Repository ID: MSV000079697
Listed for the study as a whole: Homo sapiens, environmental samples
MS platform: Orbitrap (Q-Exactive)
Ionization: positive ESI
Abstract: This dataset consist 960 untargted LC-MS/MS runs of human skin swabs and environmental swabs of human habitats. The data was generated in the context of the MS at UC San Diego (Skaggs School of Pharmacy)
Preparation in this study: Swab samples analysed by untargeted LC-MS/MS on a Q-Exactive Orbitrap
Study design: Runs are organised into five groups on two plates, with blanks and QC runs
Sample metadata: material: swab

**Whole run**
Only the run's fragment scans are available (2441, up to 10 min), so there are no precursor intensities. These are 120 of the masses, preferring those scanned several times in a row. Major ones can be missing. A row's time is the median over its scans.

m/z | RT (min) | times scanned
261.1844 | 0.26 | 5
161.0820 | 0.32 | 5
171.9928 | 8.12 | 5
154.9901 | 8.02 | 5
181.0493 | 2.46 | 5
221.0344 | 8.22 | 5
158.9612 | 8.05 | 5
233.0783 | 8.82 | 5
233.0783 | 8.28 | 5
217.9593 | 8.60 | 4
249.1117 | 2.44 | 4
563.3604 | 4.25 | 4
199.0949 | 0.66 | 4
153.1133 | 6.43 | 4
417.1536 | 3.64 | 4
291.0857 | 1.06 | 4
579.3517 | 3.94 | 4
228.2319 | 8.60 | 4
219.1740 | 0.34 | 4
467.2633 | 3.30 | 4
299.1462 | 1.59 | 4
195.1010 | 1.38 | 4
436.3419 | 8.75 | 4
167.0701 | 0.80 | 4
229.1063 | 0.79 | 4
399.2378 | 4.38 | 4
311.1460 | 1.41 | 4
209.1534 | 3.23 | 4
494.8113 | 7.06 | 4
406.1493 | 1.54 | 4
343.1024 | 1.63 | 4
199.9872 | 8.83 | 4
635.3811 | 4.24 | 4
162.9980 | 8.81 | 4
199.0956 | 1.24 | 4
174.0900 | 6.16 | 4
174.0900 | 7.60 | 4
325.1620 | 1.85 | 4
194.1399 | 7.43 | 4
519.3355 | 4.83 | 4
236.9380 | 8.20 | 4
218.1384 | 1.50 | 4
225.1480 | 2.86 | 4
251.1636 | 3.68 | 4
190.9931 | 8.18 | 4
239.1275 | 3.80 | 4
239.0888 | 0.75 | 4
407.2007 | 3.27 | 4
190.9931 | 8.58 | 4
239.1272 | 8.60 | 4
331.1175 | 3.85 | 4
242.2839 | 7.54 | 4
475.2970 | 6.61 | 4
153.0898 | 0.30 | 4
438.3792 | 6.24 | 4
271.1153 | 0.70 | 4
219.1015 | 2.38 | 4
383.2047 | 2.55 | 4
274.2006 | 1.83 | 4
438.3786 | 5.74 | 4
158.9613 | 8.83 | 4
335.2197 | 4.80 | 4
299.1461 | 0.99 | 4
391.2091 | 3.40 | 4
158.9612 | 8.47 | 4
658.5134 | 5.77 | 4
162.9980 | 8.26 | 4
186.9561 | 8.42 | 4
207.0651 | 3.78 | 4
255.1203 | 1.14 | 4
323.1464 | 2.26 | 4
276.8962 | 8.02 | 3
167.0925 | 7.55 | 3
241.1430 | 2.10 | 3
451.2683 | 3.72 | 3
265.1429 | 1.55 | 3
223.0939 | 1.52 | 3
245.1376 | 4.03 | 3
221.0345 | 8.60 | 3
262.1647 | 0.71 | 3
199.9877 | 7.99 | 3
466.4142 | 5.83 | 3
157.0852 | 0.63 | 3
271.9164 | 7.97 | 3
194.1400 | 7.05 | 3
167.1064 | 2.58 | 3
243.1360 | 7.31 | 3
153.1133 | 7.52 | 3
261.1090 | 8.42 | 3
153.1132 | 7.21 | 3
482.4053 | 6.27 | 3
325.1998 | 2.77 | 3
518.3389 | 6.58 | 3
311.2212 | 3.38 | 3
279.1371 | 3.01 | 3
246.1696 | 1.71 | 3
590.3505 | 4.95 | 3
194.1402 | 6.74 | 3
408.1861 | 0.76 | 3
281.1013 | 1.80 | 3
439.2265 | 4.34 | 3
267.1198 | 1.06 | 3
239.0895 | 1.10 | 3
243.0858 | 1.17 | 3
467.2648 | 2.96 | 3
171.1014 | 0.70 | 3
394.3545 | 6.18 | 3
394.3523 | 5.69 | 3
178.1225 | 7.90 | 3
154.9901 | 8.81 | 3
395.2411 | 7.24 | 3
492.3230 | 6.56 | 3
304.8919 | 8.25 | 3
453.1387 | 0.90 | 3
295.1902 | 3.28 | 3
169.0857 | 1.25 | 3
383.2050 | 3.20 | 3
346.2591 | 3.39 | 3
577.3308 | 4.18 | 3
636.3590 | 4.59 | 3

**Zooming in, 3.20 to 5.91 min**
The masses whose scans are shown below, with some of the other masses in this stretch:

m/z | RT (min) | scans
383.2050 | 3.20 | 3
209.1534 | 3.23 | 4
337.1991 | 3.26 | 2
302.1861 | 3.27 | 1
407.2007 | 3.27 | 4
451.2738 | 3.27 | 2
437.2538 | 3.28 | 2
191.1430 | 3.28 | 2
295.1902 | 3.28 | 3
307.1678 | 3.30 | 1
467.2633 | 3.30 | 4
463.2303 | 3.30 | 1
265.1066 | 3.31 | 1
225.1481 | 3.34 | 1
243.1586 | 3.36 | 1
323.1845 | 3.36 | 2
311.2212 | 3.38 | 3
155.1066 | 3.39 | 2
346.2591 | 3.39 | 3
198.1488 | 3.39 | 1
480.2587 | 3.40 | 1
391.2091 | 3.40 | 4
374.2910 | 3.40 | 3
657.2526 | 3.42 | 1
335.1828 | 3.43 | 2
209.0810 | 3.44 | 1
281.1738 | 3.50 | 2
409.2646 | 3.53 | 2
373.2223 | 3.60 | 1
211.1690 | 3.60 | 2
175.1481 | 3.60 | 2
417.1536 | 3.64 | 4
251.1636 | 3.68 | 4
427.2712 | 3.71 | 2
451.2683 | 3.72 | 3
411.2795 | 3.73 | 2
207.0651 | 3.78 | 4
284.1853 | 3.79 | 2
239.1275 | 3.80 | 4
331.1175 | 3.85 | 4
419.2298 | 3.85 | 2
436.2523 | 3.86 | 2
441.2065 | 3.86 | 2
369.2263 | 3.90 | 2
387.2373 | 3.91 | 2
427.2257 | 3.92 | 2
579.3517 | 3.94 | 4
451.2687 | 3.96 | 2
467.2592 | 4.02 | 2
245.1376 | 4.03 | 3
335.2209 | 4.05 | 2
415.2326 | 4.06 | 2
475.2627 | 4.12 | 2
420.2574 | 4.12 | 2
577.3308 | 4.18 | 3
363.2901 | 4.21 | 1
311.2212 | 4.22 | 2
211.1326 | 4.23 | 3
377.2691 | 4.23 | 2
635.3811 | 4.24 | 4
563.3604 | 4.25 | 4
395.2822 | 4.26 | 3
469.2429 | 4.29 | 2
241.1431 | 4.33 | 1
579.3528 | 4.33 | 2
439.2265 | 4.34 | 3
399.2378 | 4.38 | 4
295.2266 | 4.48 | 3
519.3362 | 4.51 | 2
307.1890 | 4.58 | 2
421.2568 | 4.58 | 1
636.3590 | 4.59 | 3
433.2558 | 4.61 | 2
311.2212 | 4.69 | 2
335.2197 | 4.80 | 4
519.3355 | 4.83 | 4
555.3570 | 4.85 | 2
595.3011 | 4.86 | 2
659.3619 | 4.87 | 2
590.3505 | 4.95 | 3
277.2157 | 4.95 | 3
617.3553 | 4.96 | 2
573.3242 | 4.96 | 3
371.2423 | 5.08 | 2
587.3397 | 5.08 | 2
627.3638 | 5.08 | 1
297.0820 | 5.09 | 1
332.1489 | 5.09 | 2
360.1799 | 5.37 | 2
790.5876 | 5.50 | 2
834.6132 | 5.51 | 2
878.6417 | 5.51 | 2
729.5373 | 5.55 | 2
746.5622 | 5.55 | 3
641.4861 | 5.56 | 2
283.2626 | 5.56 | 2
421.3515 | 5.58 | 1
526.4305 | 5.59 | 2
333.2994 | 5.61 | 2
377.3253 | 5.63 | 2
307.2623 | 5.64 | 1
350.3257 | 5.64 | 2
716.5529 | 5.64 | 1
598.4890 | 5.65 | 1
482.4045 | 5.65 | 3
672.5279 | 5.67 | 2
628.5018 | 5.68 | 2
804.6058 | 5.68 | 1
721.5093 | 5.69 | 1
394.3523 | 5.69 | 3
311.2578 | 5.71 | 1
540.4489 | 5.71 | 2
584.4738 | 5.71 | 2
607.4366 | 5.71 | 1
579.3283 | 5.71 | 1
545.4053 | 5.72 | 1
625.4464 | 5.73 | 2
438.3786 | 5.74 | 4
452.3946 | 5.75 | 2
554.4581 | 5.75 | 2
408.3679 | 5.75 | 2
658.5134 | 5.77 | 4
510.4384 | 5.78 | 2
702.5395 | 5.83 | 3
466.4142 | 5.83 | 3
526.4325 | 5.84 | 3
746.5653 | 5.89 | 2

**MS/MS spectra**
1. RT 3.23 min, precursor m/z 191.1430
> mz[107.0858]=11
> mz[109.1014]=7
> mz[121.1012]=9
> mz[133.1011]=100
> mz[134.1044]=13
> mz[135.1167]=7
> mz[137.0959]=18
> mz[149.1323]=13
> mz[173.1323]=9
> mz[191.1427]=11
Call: The ion is C13H19O+. (p = 1.00).
Peaks: 191.1427 C13H19O+ (precursor); 173.1323 C13H17+ (loss of H2O); 149.1323 C11H17+ (loss of C2H2O); 137.0959 C9H13O+ (loss of C4H6); 135.1167 C10H15+ (loss of C3H4O); 109.1014 C8H13+ (loss of C5H6O); 107.0858 C8H11+ (loss of C5H8O)

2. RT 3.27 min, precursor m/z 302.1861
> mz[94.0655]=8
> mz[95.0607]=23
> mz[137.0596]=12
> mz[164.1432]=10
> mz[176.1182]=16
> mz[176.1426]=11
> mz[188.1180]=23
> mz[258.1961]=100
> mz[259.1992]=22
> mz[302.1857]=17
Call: Best formula C17H23N3O2 as [M+H]+; not identified further.
Peaks: 302.1857 C17H24N3O2+ (precursor); 258.1961 C16H24N3+ (loss of CO2); 188.1180 C11H14N3+ (loss of C6H10O2); 176.1426 C12H18N+ (loss of C5H6N2O2); 176.1182 C10H14N3+ (loss of C7H10O2); 164.1432 C11H18N+ (loss of C6H6N2O2); 137.0596 C8H9O2+ (loss of C9H15N3); 95.0607 C5H7N2+; 94.0655 C6H8N+

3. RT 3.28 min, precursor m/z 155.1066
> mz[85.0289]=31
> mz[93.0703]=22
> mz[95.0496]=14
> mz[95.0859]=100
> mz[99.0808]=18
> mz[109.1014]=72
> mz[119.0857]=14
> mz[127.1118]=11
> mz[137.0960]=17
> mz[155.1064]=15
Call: The ion is C9H15O2+. (p = 1.00).
Peaks: 155.1064 C9H15O2+ (precursor); 137.0960 C9H13O+ (loss of H2O); 127.1118 C8H15O+ (loss of CO); 119.0857 C9H11+ (loss of 2 H2O); 109.1014 C8H13+ (loss of CH2O2); 99.0808 C6H11O+ (loss of C3H4O); 95.0859 C7H11+ (loss of C2H4O2); 95.0496 C6H7O+ (loss of C3H8O); 93.0703 C7H9+ (loss of C2H6O2); 85.0289 C4H5O2+ (loss of C5H10)

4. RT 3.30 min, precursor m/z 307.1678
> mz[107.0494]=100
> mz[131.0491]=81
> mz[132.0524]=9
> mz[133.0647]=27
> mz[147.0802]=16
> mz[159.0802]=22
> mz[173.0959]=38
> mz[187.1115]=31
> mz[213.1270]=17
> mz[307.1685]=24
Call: The ion is C21H23O2+. (p = 0.98).
Peaks: 307.1685 C21H23O2+ (precursor); 213.1270 C15H17O+ (loss of C6H6O); 187.1115 C13H15O+ (loss of C8H8O); 173.0959 C12H13O+ (loss of C9H10O); 159.0802 C11H11O+ (loss of C10H12O); 147.0802 C10H11O+ (loss of C11H12O); 133.0647 C9H9O+ (loss of C12H14O); 131.0491 C9H7O+ (loss of C12H16O); 107.0494 C7H7O+

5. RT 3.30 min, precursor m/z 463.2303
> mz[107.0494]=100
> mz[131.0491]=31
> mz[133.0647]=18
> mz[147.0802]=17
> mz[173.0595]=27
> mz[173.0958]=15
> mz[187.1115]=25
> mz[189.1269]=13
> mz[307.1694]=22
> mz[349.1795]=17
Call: Tentative: 2-[1,7-bis(4-hydroxyphenyl)heptan-3-yloxy]-6-(hydroxymethyl)oxane-3,4,5-triol (C25H34O8, [M+H]+), OCC1OC(OC(CCCCc2ccc(O)cc2)CCc2ccc(O)cc2)C(O)C(O)C1O, or a close isomer. (Phenylpropanoids and polyketides > Diarylheptanoids).
Peaks: 349.1795 C23H25O3+; 189.1269 C13H17O+; 187.1115 C13H15O+; 173.0958 C12H13O+; 173.0595 C11H9O2+; 147.0802 C10H11O+; 133.0647 C9H9O+; 131.0491 C9H7O+; 107.0494 C7H7O+

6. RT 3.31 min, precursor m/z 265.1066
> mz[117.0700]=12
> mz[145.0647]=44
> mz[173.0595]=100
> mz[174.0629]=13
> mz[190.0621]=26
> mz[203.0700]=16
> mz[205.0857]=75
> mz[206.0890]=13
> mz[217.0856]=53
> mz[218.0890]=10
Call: The ion is C14H17O5+. (p = 1.00).
Peaks: 217.0856 C13H13O3+ (loss of CH4O2); 205.0857 C12H13O3+ (loss of C2H4O2); 203.0700 C12H11O3+ (loss of C2H6O2); 190.0621 C11H10O3+•; 173.0595 C11H9O2+ (loss of C3H8O3); 145.0647 C10H9O+ (loss of C4H8O4); 117.0700 C9H9+ (loss of C5H8O5)

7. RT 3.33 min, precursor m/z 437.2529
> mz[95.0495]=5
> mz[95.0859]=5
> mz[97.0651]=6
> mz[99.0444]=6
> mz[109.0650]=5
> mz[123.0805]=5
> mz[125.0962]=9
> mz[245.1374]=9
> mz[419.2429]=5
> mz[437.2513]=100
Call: C24H37O7+ fits the precursor's mass; [M+H]+ of C24H36O7. Structure not assigned.
Peaks: 437.2513 C24H37O7+ (precursor); 419.2429 C24H35O6+ (loss of H2O); 245.1374 C12H21O5+ (loss of C12H16O2); 109.0650 C7H9O+; 99.0444 C5H7O2+; 97.0651 C6H9O+; 95.0859 C7H11+; 95.0495 C6H7O+

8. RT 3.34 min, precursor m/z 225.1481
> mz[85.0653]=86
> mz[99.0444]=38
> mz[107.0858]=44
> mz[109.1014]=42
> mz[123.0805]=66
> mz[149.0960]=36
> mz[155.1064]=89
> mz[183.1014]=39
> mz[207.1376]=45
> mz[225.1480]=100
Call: The ion is C13H21O3+. (p = 1.00).
Peaks: 225.1480 C13H21O3+ (precursor); 207.1376 C13H19O2+ (loss of H2O); 183.1014 C10H15O3+ (loss of C3H6); 155.1064 C9H15O2+ (loss of C4H6O); 109.1014 C8H13+ (loss of C5H8O3); 107.0858 C8H11+ (loss of C5H10O3); 99.0444 C5H7O2+ (loss of C8H14O); 85.0653 C5H9O+ (loss of C8H12O2)

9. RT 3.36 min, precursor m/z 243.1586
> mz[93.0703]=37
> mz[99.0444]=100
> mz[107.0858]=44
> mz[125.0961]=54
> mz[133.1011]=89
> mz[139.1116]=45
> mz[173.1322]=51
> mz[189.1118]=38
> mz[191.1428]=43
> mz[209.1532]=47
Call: Ion C13H23O4+, likely [M+H]+ of C13H22O4; structure open. (p = 0.92).
Peaks: 189.1118 C9H17O4+ (loss of C4H6); 139.1116 C9H15O+ (loss of C4H8O3); 107.0858 C8H11+ (loss of C5H12O4); 99.0444 C5H7O2+ (loss of C8H16O2); 93.0703 C7H9+ (loss of C6H14O4)

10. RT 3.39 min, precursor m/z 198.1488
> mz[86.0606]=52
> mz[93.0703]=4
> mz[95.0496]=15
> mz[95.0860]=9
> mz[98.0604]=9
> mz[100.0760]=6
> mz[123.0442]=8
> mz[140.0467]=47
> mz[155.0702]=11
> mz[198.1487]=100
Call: The ion is C11H20NO2+. (p = 0.99).
Peaks: 198.1487 C11H20NO2+ (precursor); 100.0760 C5H10NO+ (loss of C6H10O); 98.0604 C5H8NO+ (loss of C6H12O); 95.0860 C7H11+ (loss of C4H9NO2); 95.0496 C6H7O+ (loss of C5H13NO); 93.0703 C7H9+ (loss of C4H11NO2); 86.0606 C4H8NO+ (loss of C7H12O)

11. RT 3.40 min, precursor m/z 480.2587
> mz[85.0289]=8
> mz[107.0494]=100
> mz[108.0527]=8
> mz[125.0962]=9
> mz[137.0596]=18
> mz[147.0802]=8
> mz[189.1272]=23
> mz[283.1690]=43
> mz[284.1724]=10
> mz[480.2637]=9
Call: Level 3: C25H34O8 | [M+NH4]+ | 2-[1,7-bis(4-hydroxyphenyl)heptan-3-yloxy]-6-(hydroxymethyl)oxane-3,4,5-triol or isomer | OCC1OC(OC(CCCCc2ccc(O)cc2)CCc2ccc(O)cc2)C(O)C(O)C1O. (Phenylpropanoids and polyketides / Diarylheptanoids).
Peaks: 480.2637 C25H38NO8+ (precursor); 283.1690 C19H23O2+ (loss of C6H15NO6); 189.1272 C13H17O+; 147.0802 C10H11O+; 107.0494 C7H7O+; 85.0289 C4H5O2+

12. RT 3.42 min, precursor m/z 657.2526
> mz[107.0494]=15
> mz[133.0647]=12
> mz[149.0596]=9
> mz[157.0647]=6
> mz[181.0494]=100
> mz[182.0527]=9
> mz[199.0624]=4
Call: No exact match. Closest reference: a known compound, O=C(CCc1ccc(O)cc1)CC(CCc1ccc(O)cc1)OC1OC(COC(=O)C=Cc2ccc(O)cc2)C(O)C(O)C1O ([M+H]+ 623.2487), shifted by +34.0055 (+H2O2). (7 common, 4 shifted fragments) So [M+H]+ of C34H40O13. Probably two hydroxyls across a double bond; the site is not known. The formula is firmer than the structure.
Peaks: 181.0494 C9H9O4+; 157.0647 C11H9O+; 149.0596 C9H9O2+; 133.0647 C9H9O+; 107.0494 C7H7O+

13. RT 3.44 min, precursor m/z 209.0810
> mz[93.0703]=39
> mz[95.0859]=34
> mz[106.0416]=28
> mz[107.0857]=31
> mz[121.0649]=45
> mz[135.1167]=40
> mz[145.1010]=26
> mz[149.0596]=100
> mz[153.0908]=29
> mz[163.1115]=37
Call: The ion is C11H13O4+. (p = 1.00).
Peaks: 149.0596 C9H9O2+ (loss of C2H4O2); 121.0649 C8H9O+ (loss of C3H4O3); 107.0857 C8H11+ (loss of C3H2O4); 106.0416 C7H6O+•; 95.0859 C7H11+ (loss of C4H2O4); 93.0703 C7H9+ (loss of C4H4O4)

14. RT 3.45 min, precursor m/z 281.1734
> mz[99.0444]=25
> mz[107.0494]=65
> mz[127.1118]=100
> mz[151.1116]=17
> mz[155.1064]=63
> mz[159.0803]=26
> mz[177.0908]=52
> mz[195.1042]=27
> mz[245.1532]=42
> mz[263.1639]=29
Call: The ion is C16H25O4+. (p = 0.99).
Peaks: 263.1639 C16H23O3+ (loss of H2O); 245.1532 C16H21O2+ (loss of 2 H2O); 177.0908 C11H13O2+ (loss of C5H12O2); 155.1064 C9H15O2+ (loss of C7H10O2); 151.1116 C10H15O+ (loss of C6H10O3); 127.1118 C8H15O+ (loss of C8H10O3); 107.0494 C7H7O+ (loss of C9H18O3); 99.0444 C5H7O2+ (loss of C11H18O2)

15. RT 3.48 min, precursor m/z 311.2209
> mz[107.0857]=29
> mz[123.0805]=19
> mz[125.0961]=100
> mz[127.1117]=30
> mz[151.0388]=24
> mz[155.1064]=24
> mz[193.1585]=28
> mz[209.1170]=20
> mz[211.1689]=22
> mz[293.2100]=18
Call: The ion is C18H31O4+. (p = 1.00).
Peaks: 293.2100 C18H29O3+ (loss of H2O); 211.1689 C13H23O2+ (loss of C5H8O2); 209.1170 C12H17O3+ (loss of C6H14O); 193.1585 C13H21O+ (loss of C5H10O3); 155.1064 C9H15O2+ (loss of C9H16O2); 151.0388 C8H7O3+; 127.1117 C8H15O+ (loss of C10H16O3); 107.0857 C8H11+

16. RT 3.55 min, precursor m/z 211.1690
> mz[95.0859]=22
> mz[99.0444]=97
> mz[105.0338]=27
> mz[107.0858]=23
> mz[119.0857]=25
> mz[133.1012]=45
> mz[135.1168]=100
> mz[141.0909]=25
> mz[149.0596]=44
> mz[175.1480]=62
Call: The ion is C13H23O2+. (p = 1.00).
Peaks: 175.1480 C13H19+ (loss of 2 H2O); 141.0909 C8H13O2+ (loss of C5H10); 135.1168 C10H15+ (loss of C3H8O2); 107.0858 C8H11+ (loss of C5H12O2); 99.0444 C5H7O2+ (loss of C8H16); 95.0859 C7H11+ (loss of C6H12O2)

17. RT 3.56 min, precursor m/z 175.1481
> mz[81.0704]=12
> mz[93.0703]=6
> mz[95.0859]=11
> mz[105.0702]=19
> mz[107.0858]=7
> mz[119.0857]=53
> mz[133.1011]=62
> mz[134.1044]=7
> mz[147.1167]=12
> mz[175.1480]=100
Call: The ion is C13H19+. (p = 1.00).
Structure candidates for C13H20O [M+H-H2O]+, most likely first: 2,5,5-trimethyl-1,3,6,7-tetrahydronaphthalen-2-ol, CC1(O)CC=C2C(=CCCC2(C)C)C1: 0.12; CC1=CC2=CC(O)CC(C)(C)C2CC1 (in silico): 0.03; none of these: 0.85
Peaks: 175.1480 C13H19+ (precursor); 147.1167 C11H15+ (loss of C2H4); 119.0857 C9H11+ (loss of C4H8); 107.0858 C8H11+ (loss of C5H8); 105.0702 C8H9+ (loss of C5H10); 95.0859 C7H11+ (loss of C6H8); 93.0703 C7H9+ (loss of C6H10); 81.0704 C6H9+ (loss of C7H10)

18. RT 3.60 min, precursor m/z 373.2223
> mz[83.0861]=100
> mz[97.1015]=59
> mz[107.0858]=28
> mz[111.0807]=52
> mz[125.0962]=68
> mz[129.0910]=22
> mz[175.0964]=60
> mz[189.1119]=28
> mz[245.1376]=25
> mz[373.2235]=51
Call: Level 4: C19H33O7+.
Peaks: 373.2235 C19H33O7+ (precursor); 245.1376 C12H21O5+ (loss of C7H12O2); 189.1119 C9H17O4+ (loss of C10H16O3); 175.0964 C8H15O4+ (loss of C11H18O3); 129.0910 C7H13O2+; 111.0807 C7H11O+; 107.0858 C8H11+; 97.1015 C7H13+; 83.0861 C6H11+

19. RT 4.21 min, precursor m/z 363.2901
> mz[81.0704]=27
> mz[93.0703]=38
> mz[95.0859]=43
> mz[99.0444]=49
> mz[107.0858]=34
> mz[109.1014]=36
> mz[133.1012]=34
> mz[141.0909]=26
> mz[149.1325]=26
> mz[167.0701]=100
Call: Best ion formula, uncertain: C23H39O3+. (p = 0.77).
Peaks: 167.0701 C9H11O3+ (loss of C14H28); 149.1325 C11H17+; 141.0909 C8H13O2+; 109.1014 C8H13+; 107.0858 C8H11+; 99.0444 C5H7O2+; 95.0859 C7H11+; 93.0703 C7H9+; 81.0704 C6H9+

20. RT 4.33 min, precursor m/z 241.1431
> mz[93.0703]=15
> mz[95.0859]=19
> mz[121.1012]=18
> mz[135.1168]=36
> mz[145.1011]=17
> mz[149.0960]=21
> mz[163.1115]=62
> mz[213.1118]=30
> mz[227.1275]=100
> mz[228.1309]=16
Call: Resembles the [M+H]+ spectrum of 6-Acetoxy-piliformic-acid (CC(=O)OCCCCCC=C(C(=O)O)C(C)C(=O)O, m/z 273.1333); the precursor differs by -O2. (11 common, 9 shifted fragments) Ion C13H21O4+, neutral C13H20O4. The link is tentative.
Peaks: 227.1275 C12H19O4+ (loss of CH2); 213.1118 C11H17O4+ (loss of C2H4); 163.1115 C11H15O+ (loss of C2H6O3); 145.1011 C11H13+; 135.1168 C10H15+ (loss of C3H6O4); 93.0703 C7H9+ (loss of C6H12O4)

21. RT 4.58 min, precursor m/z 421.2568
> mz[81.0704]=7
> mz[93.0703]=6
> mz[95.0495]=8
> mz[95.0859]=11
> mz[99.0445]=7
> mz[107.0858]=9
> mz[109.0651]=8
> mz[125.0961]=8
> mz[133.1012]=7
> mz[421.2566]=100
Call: Level 3: related to the [M+H]+ ion of 5-[5-(acetyloxymethyl)-1,2,4a-trimethyl-7-oxo-3,4,8,8a-tetrahydro-2H-naphthalen-1-yl]-3-methylpentanoic acid, CC(=O)OCC1=CC(=O)CC2C1(C)CCC(C)C2(C)CCC(C)CC(=O)O, with +C2H2O (+42.0106 Da). 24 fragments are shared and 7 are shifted. So [M+H]+ of C24H36O6. The scaffold is a hypothesis.
Peaks: 421.2566 C24H37O6+ (precursor); 109.0651 C7H9O+; 107.0858 C8H11+; 99.0445 C5H7O2+; 95.0859 C7H11+; 95.0495 C6H7O+; 93.0703 C7H9+; 81.0704 C6H9+

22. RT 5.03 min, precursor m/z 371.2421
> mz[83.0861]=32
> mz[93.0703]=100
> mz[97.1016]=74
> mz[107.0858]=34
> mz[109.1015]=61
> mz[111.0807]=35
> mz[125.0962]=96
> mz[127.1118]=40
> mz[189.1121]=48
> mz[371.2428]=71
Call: Best ion formula, uncertain: C20H35O6+. (p = 0.88).
Peaks: 371.2428 C20H35O6+ (precursor); 189.1121 C9H17O4+ (loss of C11H18O2); 127.1118 C8H15O+; 111.0807 C7H11O+; 109.1015 C8H13+; 107.0858 C8H11+; 97.1016 C7H13+; 93.0703 C7H9+; 83.0861 C6H11+

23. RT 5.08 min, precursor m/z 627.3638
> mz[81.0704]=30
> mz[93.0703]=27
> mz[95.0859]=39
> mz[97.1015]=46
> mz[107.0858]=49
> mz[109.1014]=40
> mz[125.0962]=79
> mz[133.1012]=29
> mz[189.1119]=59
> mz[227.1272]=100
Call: By mass alone: 109.1014 C8H13+, 107.0858 C8H11+, 97.1015 C7H13+, 95.0859 C7H11+, 93.0703 C7H9+, 81.0704 C6H9+. Ranked ion formulas (unconfirmed): C35H51N2O8+ 0.13. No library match.

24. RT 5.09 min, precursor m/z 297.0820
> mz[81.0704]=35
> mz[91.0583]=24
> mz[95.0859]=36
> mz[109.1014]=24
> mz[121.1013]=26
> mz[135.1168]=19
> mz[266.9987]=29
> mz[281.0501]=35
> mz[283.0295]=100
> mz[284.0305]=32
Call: By mass alone: 95.0859 C7H11+, 81.0704 C6H9+. No confident formula. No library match.

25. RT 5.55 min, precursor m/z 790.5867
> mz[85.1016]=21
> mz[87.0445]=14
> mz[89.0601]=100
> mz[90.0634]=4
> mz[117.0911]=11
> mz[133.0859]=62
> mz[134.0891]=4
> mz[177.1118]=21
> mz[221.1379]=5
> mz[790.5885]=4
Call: Ion C39H84NO14+, likely [M+NH4]+ of C39H80O14; structure open. (p = 0.90). Class: Organooxygen compounds.
Structure candidates for C39H80O14 [M+NH4]+, most likely first: CCCCCCCCCCCCCOCCOCCOCCOCCOCCOCCOCCOCCOCCOCCOCCOCCOCCO: 0.37; CC(C)CCCCCCCCCCOCCOCCOCCOCCOCCOCCOCCOCCOCCOCCOCCOCCOCCO: 0.06; none of these: 0.57
Peaks: 790.5885 C39H84NO14+ (precursor); 221.1379 C10H21O5+; 177.1118 C8H17O4+; 117.0911 C6H13O2+; 89.0601 C4H9O2+; 87.0445 C4H7O2+; 85.1016 C6H13+

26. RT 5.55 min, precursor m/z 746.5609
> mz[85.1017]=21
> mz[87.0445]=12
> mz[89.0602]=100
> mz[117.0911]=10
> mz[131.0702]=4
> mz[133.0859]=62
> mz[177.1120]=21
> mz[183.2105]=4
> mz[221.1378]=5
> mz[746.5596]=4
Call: Tentatively CCCCCCCCCCCCCOCCOCCOCCOCCOCCOCCOCCOCCOCCOCCOCCOCCO or a related isomer (C37H76O13, [M+NH4]+). (p = 0.51).
Structure candidates for C37H76O13 [M+NH4]+, most likely first: CCCCCCCCCCCCCOCCOCCOCCOCCOCCOCCOCCOCCOCCOCCOCCOCCO: 0.37; CC(C)CCCCCCCCCCOCCOCCOCCOCCOCCOCCOCCOCCOCCOCCOCCOCCO: 0.04; none of these: 0.59
Peaks: 746.5596 C37H80NO13+ (precursor); 221.1378 C10H21O5+; 183.2105 C13H27+; 177.1120 C8H17O4+; 131.0702 C6H11O3+; 117.0911 C6H13O2+; 89.0602 C4H9O2+; 87.0445 C4H7O2+; 85.1017 C6H13+

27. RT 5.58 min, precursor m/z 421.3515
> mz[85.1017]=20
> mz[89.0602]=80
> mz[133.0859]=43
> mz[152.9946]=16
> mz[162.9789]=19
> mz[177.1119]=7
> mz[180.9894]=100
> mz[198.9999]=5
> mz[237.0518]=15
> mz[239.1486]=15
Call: Ion C23H49O6+, likely [M+H]+ of C23H48O6; structure open. (p = 0.92).
Structure candidates for C23H48O6 [M+H]+, most likely first: 2-[2-[2-[2-(2-tridecoxyethoxy)ethoxy]ethoxy]ethoxy]ethanol, CCCCCCCCCCCCCOCCOCCOCCOCCOCCO: 0.26; none of these: 0.74
Peaks: 239.1486 C10H23O6+ (loss of C13H26); 85.1017 C6H13+

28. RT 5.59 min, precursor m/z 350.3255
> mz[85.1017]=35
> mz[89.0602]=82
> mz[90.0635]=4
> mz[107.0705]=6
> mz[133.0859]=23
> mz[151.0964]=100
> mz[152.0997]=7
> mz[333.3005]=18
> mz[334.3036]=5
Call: Tentatively 2-[2-(2-tridecoxyethoxy)ethoxy]ethanol, CCCCCCCCCCCCCOCCOCCOCCO or a related isomer (C19H40O4, [M+NH4]+). (p = 0.56). Class: Organooxygen compounds.
Peaks: 333.3005 C19H41O4+ (loss of NH3); 151.0964 C6H15O4+ (loss of C13H29N); 107.0705 C4H11O3+; 85.1017 C6H13+

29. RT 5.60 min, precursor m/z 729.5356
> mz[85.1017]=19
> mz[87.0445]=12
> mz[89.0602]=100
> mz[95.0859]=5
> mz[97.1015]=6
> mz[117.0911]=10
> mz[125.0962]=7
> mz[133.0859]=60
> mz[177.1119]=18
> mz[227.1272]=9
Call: Appears at about the same time as scan 26, and together they fit one molecule, C37H76O13, as [M+NH4]+ there and [M+H]+ here. The ion is then C37H77O13+.
Structure candidates for C37H76O13 [M+H]+, most likely first: CCCCCCCCCCCCCOCCOCCOCCOCCOCCOCCOCCOCCOCCOCCOCCOCCO: 0.17; none of these: 0.83
Peaks: 227.1272 C12H19O4+; 177.1119 C8H17O4+; 117.0911 C6H13O2+; 97.1015 C7H13+; 95.0859 C7H11+; 89.0602 C4H9O2+; 87.0445 C4H7O2+; 85.1017 C6H13+

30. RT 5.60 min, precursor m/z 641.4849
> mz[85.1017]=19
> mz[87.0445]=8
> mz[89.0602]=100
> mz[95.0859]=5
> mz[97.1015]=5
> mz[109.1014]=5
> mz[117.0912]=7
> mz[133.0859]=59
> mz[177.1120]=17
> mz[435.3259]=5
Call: Ion C33H69O11+, likely [M+H]+ of C33H68O11; structure open. (p = 0.85). Class: Organooxygen compounds. A better scan would help confirm this.
Structure candidates for C33H68O11 [M+H]+, most likely first: C13-Alcohol-10-ethoxylate, CCCCCCCCCCCCCOCCOCCOCCOCCOCCOCCOCCOCCOCCOCCO: 0.27; none of these: 0.73
Peaks: 177.1120 C8H17O4+; 117.0912 C6H13O2+; 109.1014 C8H13+; 97.1015 C7H13+; 95.0859 C7H11+; 89.0602 C4H9O2+; 87.0445 C4H7O2+; 85.1017 C6H13+

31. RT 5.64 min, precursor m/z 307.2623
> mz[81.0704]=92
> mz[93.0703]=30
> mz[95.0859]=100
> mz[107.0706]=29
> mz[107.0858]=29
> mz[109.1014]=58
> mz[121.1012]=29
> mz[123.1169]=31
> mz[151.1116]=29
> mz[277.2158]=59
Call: [M+H]+ of C20H34O2. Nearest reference: FA 18:3 ethyl ester; the fit is partial. Could also be FA 20:3.
Peaks: 151.1116 C10H15O+ (loss of C10H20O); 123.1169 C9H15+ (loss of C11H20O2); 109.1014 C8H13+ (loss of C12H22O2); 107.0858 C8H11+; 95.0859 C7H11+; 93.0703 C7H9+; 81.0704 C6H9+

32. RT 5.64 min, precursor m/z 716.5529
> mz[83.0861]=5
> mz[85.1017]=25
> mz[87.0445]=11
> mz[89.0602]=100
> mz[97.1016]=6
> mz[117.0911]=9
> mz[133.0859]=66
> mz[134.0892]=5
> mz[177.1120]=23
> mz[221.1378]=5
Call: Tentatively CCCCCCCCCCCCCCOCCOCCOCCOCCOCCOCCOCCOCCOCCOCCOCCO or a related isomer (C36H74O12, [M+NH4]+). (p = 0.68). Class: Organooxygen compounds.
Peaks: 221.1378 C10H21O5+; 177.1120 C8H17O4+; 117.0911 C6H13O2+; 97.1016 C7H13+; 89.0602 C4H9O2+; 87.0445 C4H7O2+; 85.1017 C6H13+; 83.0861 C6H11+

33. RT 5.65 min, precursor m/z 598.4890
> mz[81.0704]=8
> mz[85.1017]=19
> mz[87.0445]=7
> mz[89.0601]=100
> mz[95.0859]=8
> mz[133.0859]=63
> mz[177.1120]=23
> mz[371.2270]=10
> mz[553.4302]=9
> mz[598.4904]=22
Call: Tentatively CCCCCCCCCCCCCCCOCCOCCOCCOCCOCCOCCOCCOCCO or a related isomer (C31H64O9, [M+NH4]+). (p = 0.63).
Peaks: 598.4904 C31H68NO9+ (precursor); 553.4302 C29H61O9+ (loss of C2H7N); 371.2270 C16H35O9+; 95.0859 C7H11+; 87.0445 C4H7O2+; 85.1017 C6H13+; 81.0704 C6H9+

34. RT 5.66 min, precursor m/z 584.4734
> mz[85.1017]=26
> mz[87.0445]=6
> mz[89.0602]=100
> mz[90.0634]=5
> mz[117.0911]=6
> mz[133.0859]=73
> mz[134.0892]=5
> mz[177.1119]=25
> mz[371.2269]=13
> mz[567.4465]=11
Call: Tentatively CCCCCCCCCCCCCCOCCOCCOCCOCCOCCOCCOCCOCCO or a related isomer (C30H62O9, [M+NH4]+). (p = 0.64).
Peaks: 567.4465 C30H63O9+ (loss of NH3); 371.2269 C16H35O9+; 177.1119 C8H17O4+; 117.0911 C6H13O2+; 89.0602 C4H9O2+; 87.0445 C4H7O2+; 85.1017 C6H13+

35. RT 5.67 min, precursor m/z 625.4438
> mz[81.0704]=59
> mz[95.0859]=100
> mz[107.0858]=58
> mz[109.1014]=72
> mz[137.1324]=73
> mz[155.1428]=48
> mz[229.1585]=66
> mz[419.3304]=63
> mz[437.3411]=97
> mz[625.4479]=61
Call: Ranked ion formulas (unconfirmed): C39H61O6+ 0.79; C37H62NaO6+ 0.15. The first would be C39H60O6 as [M+H]+. Under C39H61O6+: assigned ions: 437.3411 C30H45O2+, 419.3304 C30H43O+, 229.1585 C16H21O+, 155.1428 C10H19O+, 137.1324 C10H17+, 109.1014 C8H13+, 107.0858 C8H11+, 95.0859 C7H11+, 81.0704 C6H9+. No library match.

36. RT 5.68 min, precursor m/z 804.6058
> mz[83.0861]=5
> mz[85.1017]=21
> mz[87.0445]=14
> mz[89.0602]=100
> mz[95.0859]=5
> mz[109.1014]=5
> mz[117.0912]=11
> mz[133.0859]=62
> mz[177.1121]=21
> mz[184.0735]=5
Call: Best ion formula, uncertain: C40H86NO14+. A better scan would help confirm this. (p = 0.70).
Structure candidates for C40H82O14 [M+NH4]+, most likely first: CCCCCCCCCCCCCCOCCOCCOCCOCCOCCOCCOCCOCCOCCOCCOCCOCCOCCO: 0.24; none of these: 0.76
Peaks: 177.1121 C8H17O4+; 117.0912 C6H13O2+; 109.1014 C8H13+; 95.0859 C7H11+; 89.0602 C4H9O2+; 87.0445 C4H7O2+; 85.1017 C6H13+; 83.0861 C6H11+

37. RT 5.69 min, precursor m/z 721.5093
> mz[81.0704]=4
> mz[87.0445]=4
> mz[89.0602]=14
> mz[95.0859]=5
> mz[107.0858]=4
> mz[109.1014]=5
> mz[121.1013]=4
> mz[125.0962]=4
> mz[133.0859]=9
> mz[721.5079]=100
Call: Appears at about the same time as scan 32, and the two masses fit one molecule, C36H74O12, as [M+NH4]+ there and [M+Na]+ here. Going by this scan only: Ranked ion formulas (unconfirmed): C38H73O12+ 0.56; C39H69N4O8+ 0.10. The first would be C38H72O12 as [M+H]+. Under C38H73O12+: assigned product ions: 109.1014 C8H13+, 107.0858 C8H11+, 95.0859 C7H11+, 89.0602 C4H9O2+, 87.0445 C4H7O2+, 81.0704 C6H9+. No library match.

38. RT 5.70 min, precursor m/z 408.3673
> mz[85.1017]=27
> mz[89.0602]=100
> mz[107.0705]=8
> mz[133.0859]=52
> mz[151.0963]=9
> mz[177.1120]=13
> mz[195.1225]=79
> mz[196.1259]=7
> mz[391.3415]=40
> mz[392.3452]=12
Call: Tentatively 2-[2-[2-(2-tetradecoxyethoxy)ethoxy]ethoxy]ethanol, CCCCCCCCCCCCCCOCCOCCOCCOCCO or a related isomer (C22H46O5, [M+NH4]+). (p = 0.69). Class: Organooxygen compounds.
Peaks: 391.3415 C22H47O5+ (loss of NH3); 195.1225 C8H19O5+; 151.0963 C6H15O4+; 107.0705 C4H11O3+; 85.1017 C6H13+

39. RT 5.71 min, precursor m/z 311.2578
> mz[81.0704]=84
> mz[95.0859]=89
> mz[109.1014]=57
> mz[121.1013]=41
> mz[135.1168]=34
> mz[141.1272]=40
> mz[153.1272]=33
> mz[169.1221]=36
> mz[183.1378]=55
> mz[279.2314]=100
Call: Probably FA 18:2;O methyl ester, C19H34O3, as [M+H]+. (p = 0.81).
Peaks: 279.2314 C18H31O2+ (loss of CH4O); 183.1378 C11H19O2+ (loss of C8H16O); 169.1221 C10H17O2+ (loss of C9H18O); 153.1272 C10H17O+ (loss of C9H18O2); 141.1272 C9H17O+ (loss of C10H18O2); 135.1168 C10H15+ (loss of C9H20O3); 109.1014 C8H13+; 95.0859 C7H11+; 81.0704 C6H9+

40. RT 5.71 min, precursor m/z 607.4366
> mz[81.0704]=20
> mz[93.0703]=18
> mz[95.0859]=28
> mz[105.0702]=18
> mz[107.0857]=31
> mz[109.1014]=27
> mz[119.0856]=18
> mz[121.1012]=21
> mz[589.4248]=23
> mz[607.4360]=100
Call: Losses from the precursor: H2O to 589.4248. Ranked ion formulas (unconfirmed): C39H59O5+ 0.64. The first would be C39H58O5 as [M+H]+. Under C39H59O5+: fragment formulas: 589.4248 C39H57O4+, 119.0856 C9H11+, 109.1014 C8H13+, 107.0857 C8H11+, 105.0702 C8H9+, 95.0859 C7H11+, 93.0703 C7H9+, 81.0704 C6H9+. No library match.

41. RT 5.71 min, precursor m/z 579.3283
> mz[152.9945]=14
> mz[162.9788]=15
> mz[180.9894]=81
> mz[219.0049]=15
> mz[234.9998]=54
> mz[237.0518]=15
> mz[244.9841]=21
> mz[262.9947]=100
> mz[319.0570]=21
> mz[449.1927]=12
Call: Best ion formula, uncertain: C28H52O10P+. (p = 0.67).
Peaks: 449.1927 C20H34O9P+ (loss of C8H18O); 262.9947 C8H8O8P+; 244.9841 C8H6O7P+; 237.0518 C8H14O6P+; 234.9998 C7H8O7P+; 219.0049 C7H8O6P+; 180.9894 C4H6O6P+; 162.9788 C4H4O5P+; 152.9945 C3H6O5P+

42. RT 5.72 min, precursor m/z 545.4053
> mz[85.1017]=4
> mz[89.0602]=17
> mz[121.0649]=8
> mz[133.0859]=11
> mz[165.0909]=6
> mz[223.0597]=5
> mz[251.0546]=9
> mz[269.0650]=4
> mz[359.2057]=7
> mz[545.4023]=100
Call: By mass alone: 121.0649 C8H9O+, 89.0602 C4H9O2+, 85.1017 C6H13+. Commonly read as 89.0602 (polyethylene glycol unit), though other structures fit. No confident formula. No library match.

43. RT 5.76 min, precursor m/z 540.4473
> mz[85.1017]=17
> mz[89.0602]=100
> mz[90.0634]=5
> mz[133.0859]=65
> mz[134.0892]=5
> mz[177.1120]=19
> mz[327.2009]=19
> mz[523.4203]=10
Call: Tentatively CCCCCCCCCCCCCCOCCOCCOCCOCCOCCOCCOCCO or a related isomer (C28H58O8, [M+NH4]+). (p = 0.57). Class: Organooxygen compounds.
Peaks: 523.4203 C28H59O8+ (loss of NH3); 327.2009 C14H31O8+; 85.1017 C6H13+

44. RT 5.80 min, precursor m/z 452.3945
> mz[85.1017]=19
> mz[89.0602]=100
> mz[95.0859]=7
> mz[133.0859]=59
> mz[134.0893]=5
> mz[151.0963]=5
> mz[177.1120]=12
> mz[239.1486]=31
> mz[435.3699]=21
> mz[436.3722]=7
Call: Tentatively CCCCCCCCCCCCCCOCCOCCOCCOCCOCCO or a related isomer (C24H50O6, [M+NH4]+). (p = 0.53). Class: Organooxygen compounds.
Peaks: 435.3699 C24H51O6+ (loss of NH3); 239.1486 C10H23O6+; 151.0963 C6H15O4+; 95.0859 C7H11+; 85.1017 C6H13+

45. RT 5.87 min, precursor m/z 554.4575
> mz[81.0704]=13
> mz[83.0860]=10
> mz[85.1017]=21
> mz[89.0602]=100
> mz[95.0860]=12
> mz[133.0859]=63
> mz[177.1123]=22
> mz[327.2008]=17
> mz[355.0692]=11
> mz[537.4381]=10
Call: By mass alone: 95.0860 C7H11+, 89.0602 C4H9O2+, 85.1017 C6H13+, 83.0860 C6H11+, 81.0704 C6H9+. Commonly read as 89.0602 (polyethylene glycol unit), though other structures fit. No confident formula. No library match.

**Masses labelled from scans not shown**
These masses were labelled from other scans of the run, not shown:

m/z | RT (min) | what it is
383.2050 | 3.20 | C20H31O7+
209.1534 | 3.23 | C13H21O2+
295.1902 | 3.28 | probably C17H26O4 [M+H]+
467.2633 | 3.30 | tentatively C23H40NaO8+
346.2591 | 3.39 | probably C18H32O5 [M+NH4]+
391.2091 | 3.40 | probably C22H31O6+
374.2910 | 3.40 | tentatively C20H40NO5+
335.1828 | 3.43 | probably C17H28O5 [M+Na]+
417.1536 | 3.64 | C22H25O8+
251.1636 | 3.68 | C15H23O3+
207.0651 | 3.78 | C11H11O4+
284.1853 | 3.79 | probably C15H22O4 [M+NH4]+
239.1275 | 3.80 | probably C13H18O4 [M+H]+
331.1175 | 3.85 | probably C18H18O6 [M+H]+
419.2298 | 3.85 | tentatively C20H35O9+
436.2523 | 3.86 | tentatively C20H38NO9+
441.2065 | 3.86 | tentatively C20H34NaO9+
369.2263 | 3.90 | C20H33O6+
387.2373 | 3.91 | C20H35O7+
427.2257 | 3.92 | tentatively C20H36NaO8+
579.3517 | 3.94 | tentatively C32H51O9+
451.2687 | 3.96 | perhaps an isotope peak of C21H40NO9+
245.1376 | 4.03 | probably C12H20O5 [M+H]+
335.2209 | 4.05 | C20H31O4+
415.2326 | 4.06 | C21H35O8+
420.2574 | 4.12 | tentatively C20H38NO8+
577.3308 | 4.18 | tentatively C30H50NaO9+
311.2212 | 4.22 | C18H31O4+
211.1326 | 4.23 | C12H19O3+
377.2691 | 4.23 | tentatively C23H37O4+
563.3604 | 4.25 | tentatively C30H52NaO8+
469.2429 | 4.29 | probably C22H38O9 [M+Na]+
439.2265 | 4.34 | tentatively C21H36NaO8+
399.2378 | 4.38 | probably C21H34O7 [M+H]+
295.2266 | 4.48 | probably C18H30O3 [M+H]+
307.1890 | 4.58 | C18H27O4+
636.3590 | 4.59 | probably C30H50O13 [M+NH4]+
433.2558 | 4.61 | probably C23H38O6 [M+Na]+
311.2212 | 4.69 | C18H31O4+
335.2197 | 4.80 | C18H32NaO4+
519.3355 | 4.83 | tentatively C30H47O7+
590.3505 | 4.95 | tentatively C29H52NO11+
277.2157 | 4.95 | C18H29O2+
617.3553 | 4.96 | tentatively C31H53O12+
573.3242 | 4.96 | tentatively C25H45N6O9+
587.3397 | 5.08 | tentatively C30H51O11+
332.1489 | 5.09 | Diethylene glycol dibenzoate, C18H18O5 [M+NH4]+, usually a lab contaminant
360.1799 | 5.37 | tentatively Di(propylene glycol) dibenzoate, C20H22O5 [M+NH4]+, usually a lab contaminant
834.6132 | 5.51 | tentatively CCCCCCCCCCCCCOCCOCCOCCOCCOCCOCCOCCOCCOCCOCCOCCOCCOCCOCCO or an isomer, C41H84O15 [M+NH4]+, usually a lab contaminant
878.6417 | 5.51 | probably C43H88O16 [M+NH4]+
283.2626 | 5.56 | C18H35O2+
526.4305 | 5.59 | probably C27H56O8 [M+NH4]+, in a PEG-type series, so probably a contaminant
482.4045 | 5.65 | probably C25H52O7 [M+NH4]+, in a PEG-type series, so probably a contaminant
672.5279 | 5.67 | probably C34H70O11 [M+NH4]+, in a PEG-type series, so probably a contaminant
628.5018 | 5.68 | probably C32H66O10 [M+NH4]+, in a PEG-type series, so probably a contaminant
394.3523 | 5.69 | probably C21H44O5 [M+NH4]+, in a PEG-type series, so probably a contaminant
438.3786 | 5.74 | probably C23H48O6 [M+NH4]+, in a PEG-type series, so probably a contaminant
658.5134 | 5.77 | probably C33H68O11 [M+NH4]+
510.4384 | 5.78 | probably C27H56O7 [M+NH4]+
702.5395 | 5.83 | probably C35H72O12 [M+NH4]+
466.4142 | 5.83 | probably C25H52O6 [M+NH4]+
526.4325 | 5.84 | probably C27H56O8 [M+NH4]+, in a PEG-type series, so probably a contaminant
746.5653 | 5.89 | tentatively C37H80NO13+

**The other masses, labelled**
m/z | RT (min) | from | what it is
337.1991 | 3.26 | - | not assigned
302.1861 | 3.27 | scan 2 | probably C17H23N3O2 [M+H]+
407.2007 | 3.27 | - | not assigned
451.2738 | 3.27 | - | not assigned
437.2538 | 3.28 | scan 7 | probably C24H36O7 [M+H]+
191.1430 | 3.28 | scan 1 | C13H19O+
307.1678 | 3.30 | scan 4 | C21H23O2+
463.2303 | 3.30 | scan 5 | tentatively 2-[1,7-bis(4-hydroxyphenyl)heptan-3-yloxy]-6-(hydroxymethyl)oxane-3,4,5-triol or an isomer, C25H34O8 [M+H]+
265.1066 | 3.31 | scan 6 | C14H17O5+
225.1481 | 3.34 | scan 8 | C13H21O3+
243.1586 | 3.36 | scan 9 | probably C13H22O4 [M+H]+
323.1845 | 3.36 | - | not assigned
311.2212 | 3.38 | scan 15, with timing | probably [M+H-H2O]+ of the molecule that gives 346.2591 (C18H32O5)
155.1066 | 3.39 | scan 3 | C9H15O2+
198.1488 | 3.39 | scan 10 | C11H20NO2+
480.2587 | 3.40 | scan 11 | tentatively 2-[1,7-bis(4-hydroxyphenyl)heptan-3-yloxy]-6-(hydroxymethyl)oxane-3,4,5-triol or an isomer, C25H34O8 [M+NH4]+
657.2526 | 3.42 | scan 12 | probably C34H40O13 [M+H]+
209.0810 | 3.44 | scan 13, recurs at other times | C11H13O4+ (perhaps background, or a peak's tail)
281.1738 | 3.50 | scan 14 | C16H25O4+
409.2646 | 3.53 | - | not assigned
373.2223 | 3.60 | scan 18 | C19H33O7+
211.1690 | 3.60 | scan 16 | C13H23O2+
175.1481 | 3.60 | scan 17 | C13H19+
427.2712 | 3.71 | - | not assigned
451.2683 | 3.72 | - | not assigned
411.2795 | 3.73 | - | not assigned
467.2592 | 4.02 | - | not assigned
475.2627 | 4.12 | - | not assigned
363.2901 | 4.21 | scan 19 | tentatively C23H39O3+
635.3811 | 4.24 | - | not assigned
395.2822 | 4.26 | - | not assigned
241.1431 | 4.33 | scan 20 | probably C13H20O4 [M+H]+
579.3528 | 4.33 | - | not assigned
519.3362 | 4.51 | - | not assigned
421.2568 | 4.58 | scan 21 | probably C24H36O6 [M+H]+
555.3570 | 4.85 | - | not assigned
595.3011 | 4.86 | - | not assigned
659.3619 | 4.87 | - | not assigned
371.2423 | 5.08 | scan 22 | tentatively C20H35O6+
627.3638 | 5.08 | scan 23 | not assigned
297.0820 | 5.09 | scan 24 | not assigned
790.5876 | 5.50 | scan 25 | probably C39H80O14 [M+NH4]+
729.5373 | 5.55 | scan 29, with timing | probably [M+H]+ of the molecule that gives 746.5622 (C37H76O13), usually a lab contaminant
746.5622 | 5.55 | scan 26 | tentatively CCCCCCCCCCCCCOCCOCCOCCOCCOCCOCCOCCOCCOCCOCCOCCOCCO or an isomer, C37H76O13 [M+NH4]+, usually a lab contaminant
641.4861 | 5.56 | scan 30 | probably C33H68O11 [M+H]+
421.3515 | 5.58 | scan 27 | probably C23H48O6 [M+H]+, in a PEG-type series, so probably a contaminant
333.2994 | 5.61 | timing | probably [M+H]+ of the molecule that gives 350.3257 (tentatively 2-[2-(2-tridecoxyethoxy)ethoxy]ethanol or an isomer), usually a lab contaminant
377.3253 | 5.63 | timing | probably [M+H]+ of the molecule that gives 394.3523 (C21H44O5), in a PEG-type series, so probably a contaminant
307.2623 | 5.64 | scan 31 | tentatively FA 18:3 ethyl ester or an isomer, C20H34O2 [M+H]+
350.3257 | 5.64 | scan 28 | tentatively 2-[2-(2-tridecoxyethoxy)ethoxy]ethanol or an isomer, C19H40O4 [M+NH4]+, usually a lab contaminant
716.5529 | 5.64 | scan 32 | tentatively CCCCCCCCCCCCCCOCCOCCOCCOCCOCCOCCOCCOCCOCCOCCOCCO or an isomer, C36H74O12 [M+NH4]+, usually a lab contaminant
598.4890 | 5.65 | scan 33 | tentatively CCCCCCCCCCCCCCCOCCOCCOCCOCCOCCOCCOCCOCCO or an isomer, C31H64O9 [M+NH4]+, usually a lab contaminant
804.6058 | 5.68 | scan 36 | tentatively C40H86NO14+
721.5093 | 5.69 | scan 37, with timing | probably [M+Na]+ of the molecule that gives 716.5529 (C36H74O12), usually a lab contaminant
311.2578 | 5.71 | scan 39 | likely FA 18:2;O methyl ester, C19H34O3 [M+H]+
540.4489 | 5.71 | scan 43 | tentatively CCCCCCCCCCCCCCOCCOCCOCCOCCOCCOCCOCCO or an isomer, C28H58O8 [M+NH4]+, usually a lab contaminant
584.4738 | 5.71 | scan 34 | tentatively CCCCCCCCCCCCCCOCCOCCOCCOCCOCCOCCOCCOCCO or an isomer, C30H62O9 [M+NH4]+, usually a lab contaminant
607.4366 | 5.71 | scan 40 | not assigned
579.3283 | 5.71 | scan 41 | tentatively C28H52O10P+
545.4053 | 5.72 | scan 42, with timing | probably [M+Na]+ of the molecule that gives 540.4489 (tentatively CCCCCCCCCCCCCCOCCOCCOCCOCCOCCOCCOCCO or an isomer), usually a lab contaminant
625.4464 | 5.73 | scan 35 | not assigned
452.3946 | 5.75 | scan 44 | tentatively CCCCCCCCCCCCCCOCCOCCOCCOCCOCCO or an isomer, C24H50O6 [M+NH4]+, usually a lab contaminant
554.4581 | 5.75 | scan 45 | not assigned
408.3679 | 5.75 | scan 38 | tentatively 2-[2-[2-(2-tetradecoxyethoxy)ethoxy]ethoxy]ethanol or an isomer, C22H46O5 [M+NH4]+, usually a lab contaminant

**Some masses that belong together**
- At 3.39 min, 2 masses probably come from one molecule, C18H32O5: 346.2591 [M+NH4]+ and 311.2212 [M+H-H2O]+.
- At 5.55 min, 2 masses probably come from one molecule, tentatively CCCCCCCCCCCCCOCCOCCOCCOCCOCCOCCOCCOCCOCCOCCOCCOCCO or an isomer (C37H76O13), usually a lab contaminant: 746.5622 [M+NH4]+ and 729.5373 [M+H]+.
- At 5.64 min, 2 masses probably come from one molecule, tentatively 2-[2-(2-tridecoxyethoxy)ethoxy]ethanol or an isomer (C19H40O4), usually a lab contaminant: 350.3257 [M+NH4]+ and 333.2994 [M+H]+.
- At 5.64 min, 2 masses probably come from one molecule, tentatively CCCCCCCCCCCCCCOCCOCCOCCOCCOCCOCCOCCOCCOCCOCCOCCO or an isomer (C36H74O12), usually a lab contaminant: 716.5529 [M+NH4]+ and 721.5093 [M+Na]+.
- At 5.69 min, 2 masses probably come from one molecule, C21H44O5, in a PEG-type series, so probably a contaminant: 394.3523 [M+NH4]+ and 377.3253 [M+H]+.
- At 5.71 min, 2 masses probably come from one molecule, tentatively CCCCCCCCCCCCCCOCCOCCOCCOCCOCCOCCOCCO or an isomer (C28H58O8), usually a lab contaminant: 540.4489 [M+NH4]+ and 545.4053 [M+Na]+.